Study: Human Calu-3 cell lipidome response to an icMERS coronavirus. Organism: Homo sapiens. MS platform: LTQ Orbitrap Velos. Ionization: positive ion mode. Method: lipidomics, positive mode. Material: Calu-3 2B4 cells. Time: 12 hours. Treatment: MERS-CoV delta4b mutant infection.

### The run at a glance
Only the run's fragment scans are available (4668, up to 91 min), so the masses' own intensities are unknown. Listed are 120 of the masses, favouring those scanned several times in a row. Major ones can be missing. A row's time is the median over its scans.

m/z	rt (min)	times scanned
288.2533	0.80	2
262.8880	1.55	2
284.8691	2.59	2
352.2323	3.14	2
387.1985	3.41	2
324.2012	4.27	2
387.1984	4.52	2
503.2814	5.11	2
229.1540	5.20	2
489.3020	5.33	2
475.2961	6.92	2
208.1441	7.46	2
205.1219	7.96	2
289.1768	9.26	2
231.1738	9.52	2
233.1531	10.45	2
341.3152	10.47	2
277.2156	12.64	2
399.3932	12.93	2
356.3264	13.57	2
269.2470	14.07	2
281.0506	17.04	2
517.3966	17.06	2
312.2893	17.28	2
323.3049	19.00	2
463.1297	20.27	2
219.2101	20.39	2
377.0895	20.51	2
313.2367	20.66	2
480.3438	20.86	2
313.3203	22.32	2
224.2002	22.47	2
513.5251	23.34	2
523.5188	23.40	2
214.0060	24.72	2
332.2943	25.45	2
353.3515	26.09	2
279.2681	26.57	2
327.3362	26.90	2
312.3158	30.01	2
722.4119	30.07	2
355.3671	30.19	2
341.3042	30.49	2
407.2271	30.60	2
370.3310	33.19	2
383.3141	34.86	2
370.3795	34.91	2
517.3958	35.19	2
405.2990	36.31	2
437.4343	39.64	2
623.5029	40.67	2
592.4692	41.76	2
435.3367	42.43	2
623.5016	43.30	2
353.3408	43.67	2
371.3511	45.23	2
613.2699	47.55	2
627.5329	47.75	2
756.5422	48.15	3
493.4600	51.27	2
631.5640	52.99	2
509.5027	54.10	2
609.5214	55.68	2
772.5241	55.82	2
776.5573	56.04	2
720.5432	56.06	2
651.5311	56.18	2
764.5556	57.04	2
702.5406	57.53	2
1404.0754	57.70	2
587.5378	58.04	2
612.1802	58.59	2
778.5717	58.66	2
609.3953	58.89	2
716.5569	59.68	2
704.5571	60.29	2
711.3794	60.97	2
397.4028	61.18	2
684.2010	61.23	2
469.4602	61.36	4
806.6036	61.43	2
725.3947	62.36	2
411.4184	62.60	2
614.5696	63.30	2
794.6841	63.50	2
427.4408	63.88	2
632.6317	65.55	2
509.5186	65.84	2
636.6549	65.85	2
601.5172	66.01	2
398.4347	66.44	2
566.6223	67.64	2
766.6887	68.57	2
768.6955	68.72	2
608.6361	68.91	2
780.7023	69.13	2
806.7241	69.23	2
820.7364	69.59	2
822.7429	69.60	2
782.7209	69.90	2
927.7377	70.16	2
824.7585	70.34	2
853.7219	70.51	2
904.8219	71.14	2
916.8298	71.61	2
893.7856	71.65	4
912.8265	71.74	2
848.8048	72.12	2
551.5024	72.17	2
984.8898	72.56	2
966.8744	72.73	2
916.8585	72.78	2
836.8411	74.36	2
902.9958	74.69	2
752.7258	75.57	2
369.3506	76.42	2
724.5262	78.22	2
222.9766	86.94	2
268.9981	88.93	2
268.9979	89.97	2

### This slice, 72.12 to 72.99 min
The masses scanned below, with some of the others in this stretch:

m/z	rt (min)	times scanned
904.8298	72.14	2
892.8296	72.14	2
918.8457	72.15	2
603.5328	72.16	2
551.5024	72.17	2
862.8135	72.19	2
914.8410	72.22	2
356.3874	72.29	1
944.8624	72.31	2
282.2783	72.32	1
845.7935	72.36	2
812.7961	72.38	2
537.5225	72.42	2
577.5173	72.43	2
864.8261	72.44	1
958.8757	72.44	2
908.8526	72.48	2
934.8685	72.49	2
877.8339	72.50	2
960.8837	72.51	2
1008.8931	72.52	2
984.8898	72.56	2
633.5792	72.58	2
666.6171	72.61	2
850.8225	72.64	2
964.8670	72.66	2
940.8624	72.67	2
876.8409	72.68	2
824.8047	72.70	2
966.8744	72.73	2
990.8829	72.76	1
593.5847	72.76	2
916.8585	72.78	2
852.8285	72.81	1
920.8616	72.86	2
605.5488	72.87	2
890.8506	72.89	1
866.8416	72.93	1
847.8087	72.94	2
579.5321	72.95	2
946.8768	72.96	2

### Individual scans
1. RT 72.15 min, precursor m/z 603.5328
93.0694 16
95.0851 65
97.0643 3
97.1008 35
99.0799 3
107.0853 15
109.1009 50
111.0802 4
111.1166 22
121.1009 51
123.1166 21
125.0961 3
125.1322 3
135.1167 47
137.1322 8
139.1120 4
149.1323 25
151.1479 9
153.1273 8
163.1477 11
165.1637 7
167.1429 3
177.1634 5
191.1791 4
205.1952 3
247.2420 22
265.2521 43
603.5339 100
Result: The ion is C39H71O4+. Estimated probability 1.00. Class: Glycerolipids.
Peak formulas, by exact mass:
93.0694 = C7H9+
95.0851 = C7H11+
97.0643 = C6H9O+
97.1008 = C7H13+
99.0799 = C6H11O+
107.0853 = C8H11+
109.1009 = C8H13+
111.0802 = C7H11O+
111.1166 = C8H15+
121.1009 = C9H13+
123.1166 = C9H15+
125.0961 = C8H13O+
125.1322 = C9H17+
135.1167 = C10H15+
137.1322 = C10H17+
139.1120 = C9H15O+
149.1323 = C11H17+
151.1479 = C11H19+
153.1273 = C10H17O+
163.1477 = C12H19+
165.1637 = C12H21+
167.1429 = C11H19O+
177.1634 = C13H21+
191.1791 = C14H23+
205.1952 = C15H25+
247.2420 = C18H31+
265.2521 = C18H33O+
603.5339 = C39H71O4+ (precursor)

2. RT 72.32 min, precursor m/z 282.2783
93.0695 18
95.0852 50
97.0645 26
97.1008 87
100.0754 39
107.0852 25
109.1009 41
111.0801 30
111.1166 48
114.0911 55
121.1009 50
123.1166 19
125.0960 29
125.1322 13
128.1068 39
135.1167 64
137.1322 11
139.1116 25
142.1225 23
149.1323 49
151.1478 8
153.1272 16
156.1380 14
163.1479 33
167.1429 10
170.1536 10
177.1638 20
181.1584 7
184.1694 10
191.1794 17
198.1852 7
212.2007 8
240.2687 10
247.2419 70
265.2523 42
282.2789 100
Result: FA 18:1 amide, C18H35NO, [M+H]+ (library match). (fatty acid amide).
Peak formulas, by exact mass:
93.0695 = C7H9+
95.0852 = C7H11+ (C11H25NO lost)
97.0645 = C6H9O+ (C12H27N lost)
97.1008 = C7H13+ (C11H23NO lost)
100.0754 = C5H10NO+ (C13H26 lost)
107.0852 = C8H11+
109.1009 = C8H13+ (C10H23NO lost)
111.0801 = C7H11O+ (C11H25N lost)
111.1166 = C8H15+ (C10H21NO lost)
114.0911 = C6H12NO+ (C12H24 lost)
121.1009 = C9H13+
123.1166 = C9H15+ (C9H21NO lost)
125.0960 = C8H13O+ (C10H23N lost)
125.1322 = C9H17+ (C9H19NO lost)
128.1068 = C7H14NO+ (C11H22 lost)
135.1167 = C10H15+
137.1322 = C10H17+ (C8H19NO lost)
139.1116 = C9H15O+ (C9H21N lost)
142.1225 = C8H16NO+ (C10H20 lost)
149.1323 = C11H17+
151.1478 = C11H19+ (C7H17NO lost)
153.1272 = C10H17O+ (C8H19N lost)
156.1380 = C9H18NO+ (C9H18 lost)
167.1429 = C11H19O+ (C7H17N lost)
170.1536 = C10H20NO+ (C8H16 lost)
181.1584 = C12H21O+ (C6H15N lost)
184.1694 = C11H22NO+ (C7H14 lost)
198.1852 = C12H24NO+ (C6H12 lost)
212.2007 = C13H26NO+ (C5H10 lost)
247.2419 = C18H31+ (H2O + NH3 lost)
265.2523 = C18H33O+ (NH3 lost)
282.2789 = C18H36NO+ (precursor)

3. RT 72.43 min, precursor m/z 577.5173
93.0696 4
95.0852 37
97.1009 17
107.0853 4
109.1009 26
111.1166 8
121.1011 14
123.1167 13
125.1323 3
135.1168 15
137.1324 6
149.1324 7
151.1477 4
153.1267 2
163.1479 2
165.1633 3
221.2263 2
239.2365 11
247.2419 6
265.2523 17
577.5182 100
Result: The ion is C37H69O4+. Estimated probability 1.00. Class: Glycerolipids.
Peak formulas, by exact mass:
93.0696 = C7H9+
95.0852 = C7H11+
97.1009 = C7H13+
107.0853 = C8H11+
109.1009 = C8H13+
111.1166 = C8H15+
121.1011 = C9H13+
123.1167 = C9H15+
125.1323 = C9H17+
135.1168 = C10H15+
137.1324 = C10H17+
149.1324 = C11H17+
151.1477 = C11H19+
153.1267 = C10H17O+
163.1479 = C12H19+
165.1633 = C12H21+
221.2263 = C16H29+
239.2365 = C16H31O+
247.2419 = C18H31+
265.2523 = C18H33O+
577.5182 = C37H69O4+ (precursor)

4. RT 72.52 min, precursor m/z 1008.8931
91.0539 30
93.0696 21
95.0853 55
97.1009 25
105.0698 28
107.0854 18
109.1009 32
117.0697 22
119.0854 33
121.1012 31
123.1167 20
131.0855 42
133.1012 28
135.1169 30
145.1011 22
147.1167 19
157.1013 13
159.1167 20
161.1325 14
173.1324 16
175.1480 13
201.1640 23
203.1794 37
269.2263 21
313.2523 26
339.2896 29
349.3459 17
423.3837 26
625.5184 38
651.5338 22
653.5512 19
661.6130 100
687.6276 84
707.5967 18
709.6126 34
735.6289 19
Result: [M+NH4]+ of TG 62:6, C65H114O6 (rule-based lipid annotation).
Peak formulas, by exact mass:
91.0539 = C7H7+
93.0696 = C7H9+
95.0853 = C7H11+
97.1009 = C7H13+
105.0698 = C8H9+
107.0854 = C8H11+
109.1009 = C8H13+
117.0697 = C9H9+
119.0854 = C9H11+
121.1012 = C9H13+
123.1167 = C9H15+
131.0855 = C10H11+
133.1012 = C10H13+
135.1169 = C10H15+
145.1011 = C11H13+
147.1167 = C11H15+
157.1013 = C12H13+
159.1167 = C12H15+
161.1325 = C12H17+
173.1324 = C13H17+
175.1480 = C13H19+
201.1640 = C15H21+
203.1794 = C15H23+
269.2263 = C20H29+
313.2523 = C22H33O+
339.2896 = C21H39O3+
349.3459 = C24H45O+
423.3837 = C27H51O3+
625.5184 = C41H69O4+
651.5338 = C43H71O4+
653.5512 = C43H73O4+
661.6130 = C43H81O4+
687.6276 = C45H83O4+
707.5967 = C47H79O4+
709.6126 = C47H81O4+
735.6289 = C49H83O4+

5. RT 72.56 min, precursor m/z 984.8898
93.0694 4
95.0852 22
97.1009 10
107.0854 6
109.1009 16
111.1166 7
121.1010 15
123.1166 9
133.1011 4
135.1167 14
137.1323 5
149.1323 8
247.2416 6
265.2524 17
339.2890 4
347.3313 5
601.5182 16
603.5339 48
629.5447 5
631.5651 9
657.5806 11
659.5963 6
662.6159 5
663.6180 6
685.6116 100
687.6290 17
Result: Lipid: TG 60:4 (C63H114O6, [M+NH4]+).
Peak formulas, by exact mass:
93.0694 = C7H9+
95.0852 = C7H11+
97.1009 = C7H13+
107.0854 = C8H11+
109.1009 = C8H13+
111.1166 = C8H15+
121.1010 = C9H13+
123.1166 = C9H15+
133.1011 = C10H13+
135.1167 = C10H15+
137.1323 = C10H17+
149.1323 = C11H17+
247.2416 = C18H31+
265.2524 = C18H33O+
339.2890 = C21H39O3+
347.3313 = C24H43O+
601.5182 = C39H69O4+
603.5339 = C39H71O4+
631.5651 = C41H75O4+
657.5806 = C43H77O4+
659.5963 = C43H79O4+
685.6116 = C45H81O4+
687.6290 = C45H83O4+

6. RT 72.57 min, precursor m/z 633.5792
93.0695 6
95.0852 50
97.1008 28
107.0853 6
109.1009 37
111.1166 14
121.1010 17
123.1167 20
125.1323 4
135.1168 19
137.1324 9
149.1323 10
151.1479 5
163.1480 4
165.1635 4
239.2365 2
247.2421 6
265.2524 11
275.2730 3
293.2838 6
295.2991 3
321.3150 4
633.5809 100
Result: Ion formula probably C41H77O4+. Estimated probability 0.81.
Peak formulas, by exact mass:
93.0695 = C7H9+
95.0852 = C7H11+
97.1008 = C7H13+
107.0853 = C8H11+
109.1009 = C8H13+
111.1166 = C8H15+
121.1010 = C9H13+
123.1167 = C9H15+
125.1323 = C9H17+
135.1168 = C10H15+
137.1324 = C10H17+
149.1323 = C11H17+
151.1479 = C11H19+
163.1480 = C12H19+
165.1635 = C12H21+
239.2365 = C16H31O+
247.2421 = C18H31+
265.2524 = C18H33O+
275.2730 = C20H35+
293.2838 = C20H37O+
295.2991 = C20H39O+
321.3150 = C22H41O+
633.5809 = C41H77O4+ (precursor)

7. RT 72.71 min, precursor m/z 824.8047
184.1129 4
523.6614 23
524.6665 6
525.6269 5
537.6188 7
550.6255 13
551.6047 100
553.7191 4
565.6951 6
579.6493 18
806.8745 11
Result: Ion formula probably C52H106NO5+. A better scan would help confirm this.

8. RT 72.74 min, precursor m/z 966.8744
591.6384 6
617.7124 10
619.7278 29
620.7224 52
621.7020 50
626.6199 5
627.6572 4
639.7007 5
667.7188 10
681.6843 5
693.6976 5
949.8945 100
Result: Ion formula probably C63H114NO5+. What was isolated is the M+2 isotope of that ion.

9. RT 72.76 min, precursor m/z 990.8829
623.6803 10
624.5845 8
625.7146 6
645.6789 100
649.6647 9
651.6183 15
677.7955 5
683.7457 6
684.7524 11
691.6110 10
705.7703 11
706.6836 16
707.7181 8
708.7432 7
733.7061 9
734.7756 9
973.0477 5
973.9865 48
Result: Ion formula probably C65H116NO5+. Estimated probability 0.58.
Peak formulas, by exact mass:
649.6647 = C47H85+
691.6110 = C43H81NO5+•
706.6836 = C49H88NO+
733.7061 = C48H93O4+
734.7756 = C49H100NO2+

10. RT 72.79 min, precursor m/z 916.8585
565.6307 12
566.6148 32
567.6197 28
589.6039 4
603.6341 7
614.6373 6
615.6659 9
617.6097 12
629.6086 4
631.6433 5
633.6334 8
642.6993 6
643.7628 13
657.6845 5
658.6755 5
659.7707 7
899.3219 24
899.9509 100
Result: Ion formula probably C59H112NO5+. What was isolated is the M+2 isotope of that ion.

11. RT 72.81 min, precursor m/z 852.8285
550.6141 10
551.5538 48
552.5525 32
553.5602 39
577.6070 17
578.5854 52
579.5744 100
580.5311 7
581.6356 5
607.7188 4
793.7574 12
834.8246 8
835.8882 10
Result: Ion formula probably C54H108NO5+. What was isolated is the M+2 isotope of that ion.

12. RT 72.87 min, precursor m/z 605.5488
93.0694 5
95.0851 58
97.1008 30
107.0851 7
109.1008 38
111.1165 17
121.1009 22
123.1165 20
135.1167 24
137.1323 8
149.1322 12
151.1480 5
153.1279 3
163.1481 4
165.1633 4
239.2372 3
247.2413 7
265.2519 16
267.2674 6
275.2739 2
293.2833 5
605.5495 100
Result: The ion is C39H73O4+. Estimated probability 0.96. Class: Glycerolipids.
Peak formulas, by exact mass:
93.0694 = C7H9+
95.0851 = C7H11+
97.1008 = C7H13+
107.0851 = C8H11+
109.1008 = C8H13+
111.1165 = C8H15+
121.1009 = C9H13+
123.1165 = C9H15+
135.1167 = C10H15+
137.1323 = C10H17+
149.1322 = C11H17+
151.1480 = C11H19+
153.1279 = C10H17O+
163.1481 = C12H19+
165.1633 = C12H21+
239.2372 = C16H31O+
247.2413 = C18H31+
265.2519 = C18H33O+
267.2674 = C18H35O+
275.2739 = C20H35+
293.2833 = C20H37O+
605.5495 = C39H73O4+ (precursor)

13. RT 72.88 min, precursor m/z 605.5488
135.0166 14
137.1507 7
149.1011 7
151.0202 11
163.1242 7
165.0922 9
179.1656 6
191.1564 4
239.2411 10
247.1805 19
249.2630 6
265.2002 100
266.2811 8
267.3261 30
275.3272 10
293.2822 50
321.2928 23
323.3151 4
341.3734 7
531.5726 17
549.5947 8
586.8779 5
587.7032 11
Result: Ion formula probably C39H73O4+.

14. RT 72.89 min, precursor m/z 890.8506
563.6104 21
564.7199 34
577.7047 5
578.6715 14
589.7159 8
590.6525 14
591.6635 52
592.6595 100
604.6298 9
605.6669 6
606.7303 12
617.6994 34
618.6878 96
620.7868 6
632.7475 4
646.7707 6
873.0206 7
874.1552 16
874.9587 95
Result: Ion formula probably C57H112NO5+. A better scan would help confirm this.

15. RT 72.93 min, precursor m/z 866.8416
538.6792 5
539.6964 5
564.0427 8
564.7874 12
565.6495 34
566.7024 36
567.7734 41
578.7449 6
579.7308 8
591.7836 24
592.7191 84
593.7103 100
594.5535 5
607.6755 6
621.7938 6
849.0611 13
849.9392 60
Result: Ion formula probably C55H110NO5+. What was isolated is the M+2 isotope of that ion.

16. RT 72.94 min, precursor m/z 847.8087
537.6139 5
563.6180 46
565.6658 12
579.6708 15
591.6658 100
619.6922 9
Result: Ion formula probably C55H107O5+. A better scan would help confirm this.

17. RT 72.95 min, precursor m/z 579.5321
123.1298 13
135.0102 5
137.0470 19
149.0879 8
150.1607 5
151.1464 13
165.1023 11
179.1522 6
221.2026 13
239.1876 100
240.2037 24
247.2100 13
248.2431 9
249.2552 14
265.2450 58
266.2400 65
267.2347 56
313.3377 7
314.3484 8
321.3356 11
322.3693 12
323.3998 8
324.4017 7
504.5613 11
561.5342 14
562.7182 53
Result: The ion is C37H71O4+. A better scan would help confirm this.

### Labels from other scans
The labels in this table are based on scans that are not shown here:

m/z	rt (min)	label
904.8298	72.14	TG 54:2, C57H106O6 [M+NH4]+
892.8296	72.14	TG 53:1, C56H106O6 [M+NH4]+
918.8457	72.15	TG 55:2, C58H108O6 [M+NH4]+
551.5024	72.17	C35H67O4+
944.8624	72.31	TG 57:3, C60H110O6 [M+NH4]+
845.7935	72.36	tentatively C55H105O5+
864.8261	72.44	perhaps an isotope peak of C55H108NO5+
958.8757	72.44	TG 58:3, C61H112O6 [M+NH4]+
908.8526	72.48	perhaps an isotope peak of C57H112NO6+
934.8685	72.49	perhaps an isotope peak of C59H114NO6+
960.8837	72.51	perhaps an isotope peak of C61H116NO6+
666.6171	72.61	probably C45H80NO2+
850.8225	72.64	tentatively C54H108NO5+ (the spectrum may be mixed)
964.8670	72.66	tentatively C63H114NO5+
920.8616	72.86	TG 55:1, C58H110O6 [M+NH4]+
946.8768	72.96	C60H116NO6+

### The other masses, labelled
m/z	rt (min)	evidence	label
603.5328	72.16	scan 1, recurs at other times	C39H71O4+ (perhaps background, or a peak's tail)
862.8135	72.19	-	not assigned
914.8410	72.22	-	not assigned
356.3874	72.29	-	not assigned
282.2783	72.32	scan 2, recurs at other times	putatively FA 18:1 amide, C18H35NO [M+H]+, usually a lab contaminant (perhaps background, or a peak's tail)
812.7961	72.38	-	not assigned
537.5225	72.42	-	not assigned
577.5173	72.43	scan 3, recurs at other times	C37H69O4+ (perhaps background, or a peak's tail)
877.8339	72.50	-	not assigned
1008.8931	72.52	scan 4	TG 62:6, C65H114O6 [M+NH4]+
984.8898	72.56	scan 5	TG 60:4, C63H114O6 [M+NH4]+
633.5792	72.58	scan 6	tentatively C41H77O4+
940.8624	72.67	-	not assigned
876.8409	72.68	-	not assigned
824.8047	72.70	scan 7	tentatively C52H106NO5+
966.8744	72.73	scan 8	perhaps an isotope peak of C63H114NO5+
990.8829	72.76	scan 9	tentatively C65H116NO5+
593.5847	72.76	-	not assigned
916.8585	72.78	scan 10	perhaps an isotope peak of C59H112NO5+
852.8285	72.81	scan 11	perhaps an isotope peak of C54H108NO5+
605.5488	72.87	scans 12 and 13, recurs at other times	C39H73O4+ (perhaps background, or a peak's tail)
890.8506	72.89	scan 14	tentatively C57H112NO5+
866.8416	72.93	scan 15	perhaps an isotope peak of C55H110NO5+
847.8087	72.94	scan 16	tentatively C55H107O5+
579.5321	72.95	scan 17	probably C37H71O4+